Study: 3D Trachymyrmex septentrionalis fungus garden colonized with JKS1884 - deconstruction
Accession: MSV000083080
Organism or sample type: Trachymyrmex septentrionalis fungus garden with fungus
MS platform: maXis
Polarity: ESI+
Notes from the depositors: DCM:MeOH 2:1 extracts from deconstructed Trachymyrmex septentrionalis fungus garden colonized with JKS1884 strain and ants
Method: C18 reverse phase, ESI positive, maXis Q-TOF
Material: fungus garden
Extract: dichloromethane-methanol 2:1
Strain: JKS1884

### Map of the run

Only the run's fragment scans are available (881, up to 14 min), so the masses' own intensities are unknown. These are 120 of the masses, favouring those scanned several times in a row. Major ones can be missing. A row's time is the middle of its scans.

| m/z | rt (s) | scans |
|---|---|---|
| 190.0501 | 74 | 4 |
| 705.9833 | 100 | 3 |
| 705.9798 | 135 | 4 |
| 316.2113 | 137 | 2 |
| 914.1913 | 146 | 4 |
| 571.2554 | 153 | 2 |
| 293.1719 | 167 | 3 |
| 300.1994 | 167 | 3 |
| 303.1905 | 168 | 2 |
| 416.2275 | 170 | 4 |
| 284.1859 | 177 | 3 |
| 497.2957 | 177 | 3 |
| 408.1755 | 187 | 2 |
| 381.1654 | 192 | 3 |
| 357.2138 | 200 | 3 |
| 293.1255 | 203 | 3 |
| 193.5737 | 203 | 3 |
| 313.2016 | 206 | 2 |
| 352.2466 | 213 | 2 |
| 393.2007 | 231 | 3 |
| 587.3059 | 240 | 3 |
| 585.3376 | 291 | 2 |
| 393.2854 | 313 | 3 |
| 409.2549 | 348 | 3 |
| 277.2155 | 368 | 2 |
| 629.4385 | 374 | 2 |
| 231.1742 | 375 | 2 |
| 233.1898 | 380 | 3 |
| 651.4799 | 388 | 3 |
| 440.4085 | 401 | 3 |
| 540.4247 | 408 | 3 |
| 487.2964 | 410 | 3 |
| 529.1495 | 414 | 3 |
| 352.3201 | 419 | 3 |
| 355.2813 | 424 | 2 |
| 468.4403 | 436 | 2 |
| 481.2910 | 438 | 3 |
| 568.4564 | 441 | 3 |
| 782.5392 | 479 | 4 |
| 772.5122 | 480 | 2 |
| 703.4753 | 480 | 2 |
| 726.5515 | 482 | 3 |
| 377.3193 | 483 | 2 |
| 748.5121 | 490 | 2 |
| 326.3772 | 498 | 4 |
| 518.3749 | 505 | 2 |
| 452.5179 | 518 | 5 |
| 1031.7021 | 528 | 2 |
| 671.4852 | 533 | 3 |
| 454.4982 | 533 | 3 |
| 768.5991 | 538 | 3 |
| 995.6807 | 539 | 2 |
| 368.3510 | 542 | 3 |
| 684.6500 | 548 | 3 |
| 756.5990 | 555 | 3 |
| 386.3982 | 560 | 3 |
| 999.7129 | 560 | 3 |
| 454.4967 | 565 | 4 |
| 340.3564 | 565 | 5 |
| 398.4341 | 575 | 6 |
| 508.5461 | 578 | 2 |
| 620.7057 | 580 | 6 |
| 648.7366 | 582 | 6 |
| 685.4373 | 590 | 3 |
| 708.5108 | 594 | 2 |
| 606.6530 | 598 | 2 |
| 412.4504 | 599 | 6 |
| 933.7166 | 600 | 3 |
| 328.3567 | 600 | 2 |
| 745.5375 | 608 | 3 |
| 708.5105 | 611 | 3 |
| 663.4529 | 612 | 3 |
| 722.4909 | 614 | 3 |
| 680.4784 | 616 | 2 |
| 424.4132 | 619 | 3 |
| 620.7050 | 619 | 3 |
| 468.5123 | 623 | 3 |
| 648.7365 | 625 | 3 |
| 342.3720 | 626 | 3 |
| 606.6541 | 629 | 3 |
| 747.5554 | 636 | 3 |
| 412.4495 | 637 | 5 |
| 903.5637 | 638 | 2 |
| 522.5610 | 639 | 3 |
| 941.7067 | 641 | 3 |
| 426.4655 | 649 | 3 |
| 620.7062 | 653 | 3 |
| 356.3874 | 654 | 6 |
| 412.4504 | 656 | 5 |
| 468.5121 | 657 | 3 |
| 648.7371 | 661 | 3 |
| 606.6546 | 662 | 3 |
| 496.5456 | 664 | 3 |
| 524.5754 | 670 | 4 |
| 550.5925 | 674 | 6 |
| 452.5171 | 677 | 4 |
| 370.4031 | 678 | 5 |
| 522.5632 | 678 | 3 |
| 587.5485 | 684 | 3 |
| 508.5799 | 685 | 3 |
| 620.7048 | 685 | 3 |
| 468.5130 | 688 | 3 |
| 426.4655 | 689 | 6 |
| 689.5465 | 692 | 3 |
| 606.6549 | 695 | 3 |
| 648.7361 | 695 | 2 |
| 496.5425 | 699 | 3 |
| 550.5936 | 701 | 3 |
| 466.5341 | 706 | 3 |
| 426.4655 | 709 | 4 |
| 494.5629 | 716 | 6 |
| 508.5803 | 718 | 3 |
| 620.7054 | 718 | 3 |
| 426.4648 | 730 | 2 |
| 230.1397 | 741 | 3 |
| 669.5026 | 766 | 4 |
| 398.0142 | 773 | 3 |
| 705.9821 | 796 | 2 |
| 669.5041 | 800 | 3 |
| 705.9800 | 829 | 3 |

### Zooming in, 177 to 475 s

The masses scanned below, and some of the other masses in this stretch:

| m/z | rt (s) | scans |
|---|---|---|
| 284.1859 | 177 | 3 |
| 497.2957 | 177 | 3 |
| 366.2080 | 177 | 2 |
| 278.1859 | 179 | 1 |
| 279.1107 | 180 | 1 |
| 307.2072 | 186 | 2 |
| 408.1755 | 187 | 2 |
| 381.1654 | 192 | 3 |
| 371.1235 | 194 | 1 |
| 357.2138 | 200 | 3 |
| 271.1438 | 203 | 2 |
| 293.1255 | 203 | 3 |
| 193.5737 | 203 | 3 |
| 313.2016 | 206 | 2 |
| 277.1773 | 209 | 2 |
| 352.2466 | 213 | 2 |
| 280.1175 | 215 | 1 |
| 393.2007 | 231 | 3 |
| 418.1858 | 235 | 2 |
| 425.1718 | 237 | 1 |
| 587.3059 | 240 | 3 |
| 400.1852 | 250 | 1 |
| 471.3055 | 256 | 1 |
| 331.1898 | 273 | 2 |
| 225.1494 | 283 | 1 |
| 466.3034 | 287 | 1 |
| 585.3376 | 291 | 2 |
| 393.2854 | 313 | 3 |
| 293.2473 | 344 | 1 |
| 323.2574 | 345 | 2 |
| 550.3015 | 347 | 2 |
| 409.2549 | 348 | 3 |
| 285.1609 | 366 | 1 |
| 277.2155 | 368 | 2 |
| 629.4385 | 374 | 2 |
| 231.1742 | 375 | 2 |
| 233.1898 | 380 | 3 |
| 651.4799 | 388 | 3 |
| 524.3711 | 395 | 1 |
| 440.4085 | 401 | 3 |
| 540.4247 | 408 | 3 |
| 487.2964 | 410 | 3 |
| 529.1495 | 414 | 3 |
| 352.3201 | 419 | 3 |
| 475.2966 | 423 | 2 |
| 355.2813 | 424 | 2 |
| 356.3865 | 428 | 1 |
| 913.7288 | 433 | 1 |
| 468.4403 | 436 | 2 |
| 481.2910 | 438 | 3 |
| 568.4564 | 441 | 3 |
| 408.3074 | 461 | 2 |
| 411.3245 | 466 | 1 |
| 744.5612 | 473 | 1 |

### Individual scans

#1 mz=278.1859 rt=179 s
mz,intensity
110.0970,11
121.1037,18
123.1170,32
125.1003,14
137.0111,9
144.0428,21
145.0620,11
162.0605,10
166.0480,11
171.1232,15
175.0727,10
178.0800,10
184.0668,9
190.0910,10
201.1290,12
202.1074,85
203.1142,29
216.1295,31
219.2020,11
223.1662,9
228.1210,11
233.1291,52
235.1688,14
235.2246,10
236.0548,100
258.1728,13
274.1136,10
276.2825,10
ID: Neutral losses: C2H7N to 233.1291. Fragments with one fitting formula: 123.1170 C9H15+, 110.0970 C7H12N+. No confident formula. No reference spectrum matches.

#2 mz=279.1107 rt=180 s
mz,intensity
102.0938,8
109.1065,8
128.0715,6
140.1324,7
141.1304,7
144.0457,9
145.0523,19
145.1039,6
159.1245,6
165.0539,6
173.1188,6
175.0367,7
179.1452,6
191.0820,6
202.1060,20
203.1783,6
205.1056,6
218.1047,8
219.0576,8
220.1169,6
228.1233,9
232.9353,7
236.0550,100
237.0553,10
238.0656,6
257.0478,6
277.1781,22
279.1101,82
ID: Ion C15H16N2NaO2+, likely [M+Na]+ of C15H16N2O2; structure open. This scan alone may not settle the call.
Structure candidates for C15H16N2O2 [M+Na]+, most likely first:
- 14% Quinolactacin B, CC(C)C1N=C(O)c2c1n(C)c1ccccc1c2=O
- 86% none of these
Annotated peaks:
- 128.0715 = C6H10NO2+
- 145.0523 = C9H7NO+•
- 191.0820 = C10H11N2O2+ (loss of C5H5Na)
- 236.0550 = C12H9N2NaO2+•
- 279.1101 = C15H16N2NaO2+ (precursor)

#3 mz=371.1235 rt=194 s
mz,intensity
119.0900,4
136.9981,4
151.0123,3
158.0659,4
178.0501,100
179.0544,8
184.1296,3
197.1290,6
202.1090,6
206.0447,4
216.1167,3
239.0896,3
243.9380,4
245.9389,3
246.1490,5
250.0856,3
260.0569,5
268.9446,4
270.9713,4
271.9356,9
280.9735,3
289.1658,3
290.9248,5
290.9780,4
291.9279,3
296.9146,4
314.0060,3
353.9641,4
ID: Ion formula probably C19H19N2O6+.
Annotated peaks:
- 178.0501 = C9H8NO3+
- 206.0447 = C10H8NO4+
- 260.0569 = C13H10NO5+

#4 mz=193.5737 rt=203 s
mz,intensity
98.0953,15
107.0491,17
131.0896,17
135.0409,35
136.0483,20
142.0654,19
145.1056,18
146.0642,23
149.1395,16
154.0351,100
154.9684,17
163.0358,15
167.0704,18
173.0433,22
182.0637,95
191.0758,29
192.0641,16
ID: No confident formula. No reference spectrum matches.

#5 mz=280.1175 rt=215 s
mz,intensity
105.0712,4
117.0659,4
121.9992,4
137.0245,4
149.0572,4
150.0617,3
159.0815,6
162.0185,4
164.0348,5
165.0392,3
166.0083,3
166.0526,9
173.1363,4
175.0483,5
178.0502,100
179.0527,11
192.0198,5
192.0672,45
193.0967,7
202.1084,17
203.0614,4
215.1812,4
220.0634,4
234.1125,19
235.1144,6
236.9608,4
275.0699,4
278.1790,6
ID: Ion formula C14H18NO5+; adduct and structure open. This scan alone may not settle the call.
Annotated peaks:
- 137.0245 = C7H5O3+
- 159.0815 = C11H11O+
- 164.0348 = C8H6NO3+
- 178.0502 = C9H8NO3+
- 234.1125 = C13H16NO3+ (loss of CH2O2)

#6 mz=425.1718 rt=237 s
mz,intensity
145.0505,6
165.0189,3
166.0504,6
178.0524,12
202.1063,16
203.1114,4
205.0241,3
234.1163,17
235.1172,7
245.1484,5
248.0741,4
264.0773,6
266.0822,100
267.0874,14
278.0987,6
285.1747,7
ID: Ion C23H25N2O6+, likely [M+H]+ of C23H24N2O6; structure open. Likely class: Carboxylic acids and derivatives.
Annotated peaks:
- 145.0505 = C6H9O4+
- 166.0504 = C8H8NO3+
- 234.1163 = C16H14N2+•
- 266.0822 = C16H12NO3+

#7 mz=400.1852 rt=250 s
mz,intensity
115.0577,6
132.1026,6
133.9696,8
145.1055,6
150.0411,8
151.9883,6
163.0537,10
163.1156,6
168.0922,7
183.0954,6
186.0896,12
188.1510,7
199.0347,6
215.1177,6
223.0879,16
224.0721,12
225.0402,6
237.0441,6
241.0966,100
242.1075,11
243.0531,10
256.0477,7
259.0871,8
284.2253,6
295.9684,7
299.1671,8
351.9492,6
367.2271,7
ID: Ion C21H26N3O5+, likely [M+H]+ of C21H25N3O5; structure open.
Annotated peaks:
- 132.1026 = C6H14NO2+
- 163.0537 = C13H7+
- 199.0347 = C7H7N2O5+
- 215.1177 = C13H15N2O+
- 223.0879 = C14H11N2O+
- 224.0721 = C14H10NO2+
- 241.0966 = C14H13N2O2+

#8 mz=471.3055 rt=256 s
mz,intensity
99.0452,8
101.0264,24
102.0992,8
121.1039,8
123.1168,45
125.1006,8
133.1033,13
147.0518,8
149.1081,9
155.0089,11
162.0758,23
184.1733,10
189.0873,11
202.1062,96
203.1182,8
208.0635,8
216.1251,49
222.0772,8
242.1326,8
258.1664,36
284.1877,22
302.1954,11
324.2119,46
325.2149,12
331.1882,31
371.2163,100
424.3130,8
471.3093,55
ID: Ion formula probably C24H43N2O7+. This scan alone may not settle the call.
Annotated peaks:
- 99.0452 = C5H7O2+
- 123.1168 = C9H15+
- 149.1081 = C9H13N2+
- 155.0089 = C5H3N2O4+
- 162.0758 = C6H12NO4+
- 189.0873 = C7H13N2O4+
- 203.1182 = C12H15N2O+
- 216.1251 = C13H16N2O+•
- 222.0772 = C11H12NO4+
- 284.1877 = C15H26NO4+
- 302.1954 = C15H28NO5+
- 331.1882 = C15H27N2O6+
- 371.2163 = C18H31N2O6+
- 471.3093 = C24H43N2O7+ (precursor)

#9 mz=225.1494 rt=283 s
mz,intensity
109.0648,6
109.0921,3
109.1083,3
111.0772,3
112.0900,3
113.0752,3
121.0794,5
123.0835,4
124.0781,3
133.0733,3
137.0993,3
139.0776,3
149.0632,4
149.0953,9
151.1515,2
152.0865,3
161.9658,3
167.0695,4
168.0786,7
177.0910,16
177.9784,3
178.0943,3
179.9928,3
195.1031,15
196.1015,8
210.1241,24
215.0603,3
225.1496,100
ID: Ion formula probably C13H21O3+. The call may need more than this one scan.

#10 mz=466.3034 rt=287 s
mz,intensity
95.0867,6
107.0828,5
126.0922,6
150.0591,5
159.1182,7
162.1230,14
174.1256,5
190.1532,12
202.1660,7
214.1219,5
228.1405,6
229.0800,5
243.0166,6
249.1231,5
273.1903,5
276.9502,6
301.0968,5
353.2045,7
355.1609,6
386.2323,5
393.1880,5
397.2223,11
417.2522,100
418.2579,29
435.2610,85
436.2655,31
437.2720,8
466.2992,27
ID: Neutral losses: CH5N to 435.2610. Fragments with one fitting formula: 126.0922 C7H12NO+. No confident formula. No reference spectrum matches.

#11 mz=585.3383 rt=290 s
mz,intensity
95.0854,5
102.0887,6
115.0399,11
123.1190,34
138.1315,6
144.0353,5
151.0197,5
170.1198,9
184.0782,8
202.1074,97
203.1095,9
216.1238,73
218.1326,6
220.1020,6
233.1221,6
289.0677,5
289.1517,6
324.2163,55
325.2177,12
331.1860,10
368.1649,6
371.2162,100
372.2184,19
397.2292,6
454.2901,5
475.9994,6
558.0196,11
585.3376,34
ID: Fragments with one fitting formula: 115.0399 C5H7O3+, 95.0854 C7H11+. No confident formula. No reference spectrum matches.

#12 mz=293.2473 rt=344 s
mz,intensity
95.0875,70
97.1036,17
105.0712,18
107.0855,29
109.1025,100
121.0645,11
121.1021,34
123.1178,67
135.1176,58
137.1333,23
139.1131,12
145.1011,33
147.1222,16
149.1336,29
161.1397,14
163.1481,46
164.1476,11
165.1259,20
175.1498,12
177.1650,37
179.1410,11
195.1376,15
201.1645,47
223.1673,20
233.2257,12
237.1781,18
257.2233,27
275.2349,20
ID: Ion formula C19H33O2+; adduct and structure open.

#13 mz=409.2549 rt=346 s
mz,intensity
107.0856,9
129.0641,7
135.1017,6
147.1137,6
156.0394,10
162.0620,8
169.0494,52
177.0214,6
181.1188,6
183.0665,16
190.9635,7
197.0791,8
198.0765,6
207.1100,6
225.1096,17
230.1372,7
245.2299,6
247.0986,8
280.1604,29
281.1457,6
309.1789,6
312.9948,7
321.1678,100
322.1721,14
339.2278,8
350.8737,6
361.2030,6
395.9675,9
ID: Fragments with one fitting formula: 135.1017 C6H15O3+, 107.0856 C8H11+. No confident formula. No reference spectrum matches.

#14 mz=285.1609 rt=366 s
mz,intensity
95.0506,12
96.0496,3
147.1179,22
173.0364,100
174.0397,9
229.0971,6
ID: Ion C15H26O3P+, likely [M+H]+ of C15H25O3P; structure open. This scan alone may not settle the call.
Annotated peaks:
- 147.1179 = C11H15+
- 173.0364 = C7H10O3P+

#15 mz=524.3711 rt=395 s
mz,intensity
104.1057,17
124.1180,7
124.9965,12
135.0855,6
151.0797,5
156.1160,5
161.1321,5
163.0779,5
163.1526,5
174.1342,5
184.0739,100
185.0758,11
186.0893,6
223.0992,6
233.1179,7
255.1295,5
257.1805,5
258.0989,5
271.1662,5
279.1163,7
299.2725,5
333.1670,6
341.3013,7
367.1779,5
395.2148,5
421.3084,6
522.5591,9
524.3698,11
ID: LPC 18:0, C26H54NO7P, [M+H]+; lysophosphatidylcholine by its class-specific fragments. The spectrum gives chain length, not branching or attachment site.
Annotated peaks:
- 161.1321 = C12H17+
- 184.0739 = C5H15NO4P+
- 186.0893 = C5H17NO4P+
- 233.1179 = C14H17O3+
- 271.1662 = C11H28O5P+
- 421.3084 = C22H46O5P+
- 524.3698 = C26H55NO7P+ (precursor)

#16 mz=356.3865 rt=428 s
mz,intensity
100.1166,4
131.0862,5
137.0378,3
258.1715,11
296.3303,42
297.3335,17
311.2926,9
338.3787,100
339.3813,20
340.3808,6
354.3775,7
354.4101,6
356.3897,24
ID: Ion C23H50NO+, likely [M+H]+ of C23H49NO; structure open.
Annotated peaks:
- 296.3303 = C20H42N+ (loss of C3H8O)
- 338.3787 = C23H48N+ (loss of H2O)
- 356.3897 = C23H50NO+ (precursor)

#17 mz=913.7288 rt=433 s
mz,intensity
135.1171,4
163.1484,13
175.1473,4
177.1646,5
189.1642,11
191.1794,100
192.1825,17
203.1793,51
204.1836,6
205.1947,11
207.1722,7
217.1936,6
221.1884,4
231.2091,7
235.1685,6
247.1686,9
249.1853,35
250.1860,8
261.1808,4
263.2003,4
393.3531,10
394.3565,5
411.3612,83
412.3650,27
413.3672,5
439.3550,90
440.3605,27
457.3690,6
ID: Ion formula C60H97O6+; adduct and structure open.
Annotated peaks:
- 135.1171 = C10H15+
- 163.1484 = C12H19+
- 177.1646 = C13H21+
- 189.1642 = C14H21+
- 191.1794 = C14H23+
- 203.1793 = C15H23+
- 205.1947 = C15H25+
- 235.1685 = C15H23O2+
- 247.1686 = C16H23O2+
- 249.1853 = C16H25O2+
- 393.3531 = C29H45+
- 411.3612 = C29H47O+
- 457.3690 = C30H49O3+

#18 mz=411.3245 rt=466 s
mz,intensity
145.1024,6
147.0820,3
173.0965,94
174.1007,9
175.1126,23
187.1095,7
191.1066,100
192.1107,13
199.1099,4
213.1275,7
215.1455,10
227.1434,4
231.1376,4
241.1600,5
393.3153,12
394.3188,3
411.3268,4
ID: Ion formula C28H43O2+; adduct and structure open. Likely class: Steroids and steroid derivatives.
Annotated peaks:
- 145.1024 = C11H13+
- 173.0965 = C12H13O+
- 175.1126 = C12H15O+
- 191.1066 = C12H15O2+
- 213.1275 = C15H17O+
- 227.1434 = C16H19O+
- 241.1600 = C17H21O+
- 393.3153 = C28H41O+ (loss of H2O)
- 411.3268 = C28H43O2+ (precursor)

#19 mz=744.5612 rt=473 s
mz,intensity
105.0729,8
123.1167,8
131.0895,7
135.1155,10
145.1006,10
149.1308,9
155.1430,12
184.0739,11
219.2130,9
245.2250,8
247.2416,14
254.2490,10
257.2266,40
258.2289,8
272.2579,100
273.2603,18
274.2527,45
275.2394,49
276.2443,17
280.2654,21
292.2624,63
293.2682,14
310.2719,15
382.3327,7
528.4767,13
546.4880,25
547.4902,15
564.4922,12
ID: [M+H]+ of HexCer 35:2;O4, C41H77NO10.
Annotated peaks:
- 123.1167 = C9H15+
- 145.1006 = C11H13+
- 155.1430 = C10H19O+
- 247.2416 = C18H31+
- 254.2490 = C16H32NO+
- 257.2266 = C19H29+
- 272.2579 = C16H34NO2+
- 274.2527 = C19H32N+
- 280.2654 = C18H34NO+
- 292.2624 = C19H34NO+
- 382.3327 = C23H44NO3+
- 546.4880 = C35H64NO3+
- 547.4902 = C39H63O+
- 564.4922 = C39H64O2+•

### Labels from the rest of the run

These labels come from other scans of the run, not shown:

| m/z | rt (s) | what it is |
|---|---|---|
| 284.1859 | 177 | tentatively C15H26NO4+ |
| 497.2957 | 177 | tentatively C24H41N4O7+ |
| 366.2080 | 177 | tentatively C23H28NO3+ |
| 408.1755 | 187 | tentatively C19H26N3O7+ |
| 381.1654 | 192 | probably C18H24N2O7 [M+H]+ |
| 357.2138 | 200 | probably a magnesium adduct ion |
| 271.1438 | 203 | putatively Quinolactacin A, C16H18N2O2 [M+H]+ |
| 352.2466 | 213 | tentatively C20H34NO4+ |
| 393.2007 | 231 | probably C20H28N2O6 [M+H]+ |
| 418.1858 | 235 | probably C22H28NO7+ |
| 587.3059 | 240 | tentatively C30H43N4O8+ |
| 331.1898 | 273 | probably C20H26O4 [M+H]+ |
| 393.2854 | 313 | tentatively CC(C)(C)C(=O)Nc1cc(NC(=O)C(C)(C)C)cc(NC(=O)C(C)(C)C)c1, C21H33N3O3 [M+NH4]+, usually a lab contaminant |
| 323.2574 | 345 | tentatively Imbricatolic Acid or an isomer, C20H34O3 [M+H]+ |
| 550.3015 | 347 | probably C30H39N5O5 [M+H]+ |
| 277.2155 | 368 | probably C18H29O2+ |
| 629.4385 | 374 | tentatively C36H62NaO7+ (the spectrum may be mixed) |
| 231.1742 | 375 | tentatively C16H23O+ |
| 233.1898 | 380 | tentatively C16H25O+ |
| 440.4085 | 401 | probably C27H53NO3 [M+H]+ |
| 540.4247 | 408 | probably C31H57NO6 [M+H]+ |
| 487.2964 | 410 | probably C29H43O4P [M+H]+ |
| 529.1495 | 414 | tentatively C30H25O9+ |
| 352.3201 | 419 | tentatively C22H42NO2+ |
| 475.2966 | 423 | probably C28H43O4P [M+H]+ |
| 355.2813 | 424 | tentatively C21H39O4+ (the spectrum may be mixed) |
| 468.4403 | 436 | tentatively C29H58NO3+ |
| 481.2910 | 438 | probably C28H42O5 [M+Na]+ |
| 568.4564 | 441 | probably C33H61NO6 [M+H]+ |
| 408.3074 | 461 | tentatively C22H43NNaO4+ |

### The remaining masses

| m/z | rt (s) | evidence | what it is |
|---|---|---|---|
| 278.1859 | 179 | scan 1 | unassigned |
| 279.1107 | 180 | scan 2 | probably C15H16N2O2 [M+Na]+ |
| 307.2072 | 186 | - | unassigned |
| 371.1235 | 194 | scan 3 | tentatively C19H19N2O6+ |
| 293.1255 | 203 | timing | probably [M+Na]+ of the molecule that gives 271.1438 (putatively Quinolactacin A) |
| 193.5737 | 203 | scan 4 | unassigned |
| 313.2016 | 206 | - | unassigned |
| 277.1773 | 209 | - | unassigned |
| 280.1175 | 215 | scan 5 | probably C14H18NO5+ |
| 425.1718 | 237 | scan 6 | probably C23H24N2O6 [M+H]+ |
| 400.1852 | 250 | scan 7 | probably C21H25N3O5 [M+H]+ |
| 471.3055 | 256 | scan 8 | tentatively C24H43N2O7+ |
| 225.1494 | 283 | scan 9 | tentatively C13H21O3+ |
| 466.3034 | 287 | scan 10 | unassigned |
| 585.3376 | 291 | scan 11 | unassigned |
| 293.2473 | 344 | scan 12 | probably C19H33O2+ |
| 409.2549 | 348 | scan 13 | unassigned |
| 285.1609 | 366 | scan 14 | probably C15H25O3P [M+H]+ |
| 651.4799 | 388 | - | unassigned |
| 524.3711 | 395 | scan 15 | LPC 18:0, C26H54NO7P [M+H]+ |
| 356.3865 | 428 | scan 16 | probably C23H49NO [M+H]+ |
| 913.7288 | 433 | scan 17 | C60H97O6+ |
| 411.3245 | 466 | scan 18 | C28H43O2+ |
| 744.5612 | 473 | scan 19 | HexCer 35:2;O4, C41H77NO10 [M+H]+ |

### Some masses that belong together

- At 203 s, 2 masses probably come from one molecule, putatively Quinolactacin A (C16H18N2O2): 271.1438 [M+H]+ and 293.1255 [M+Na]+.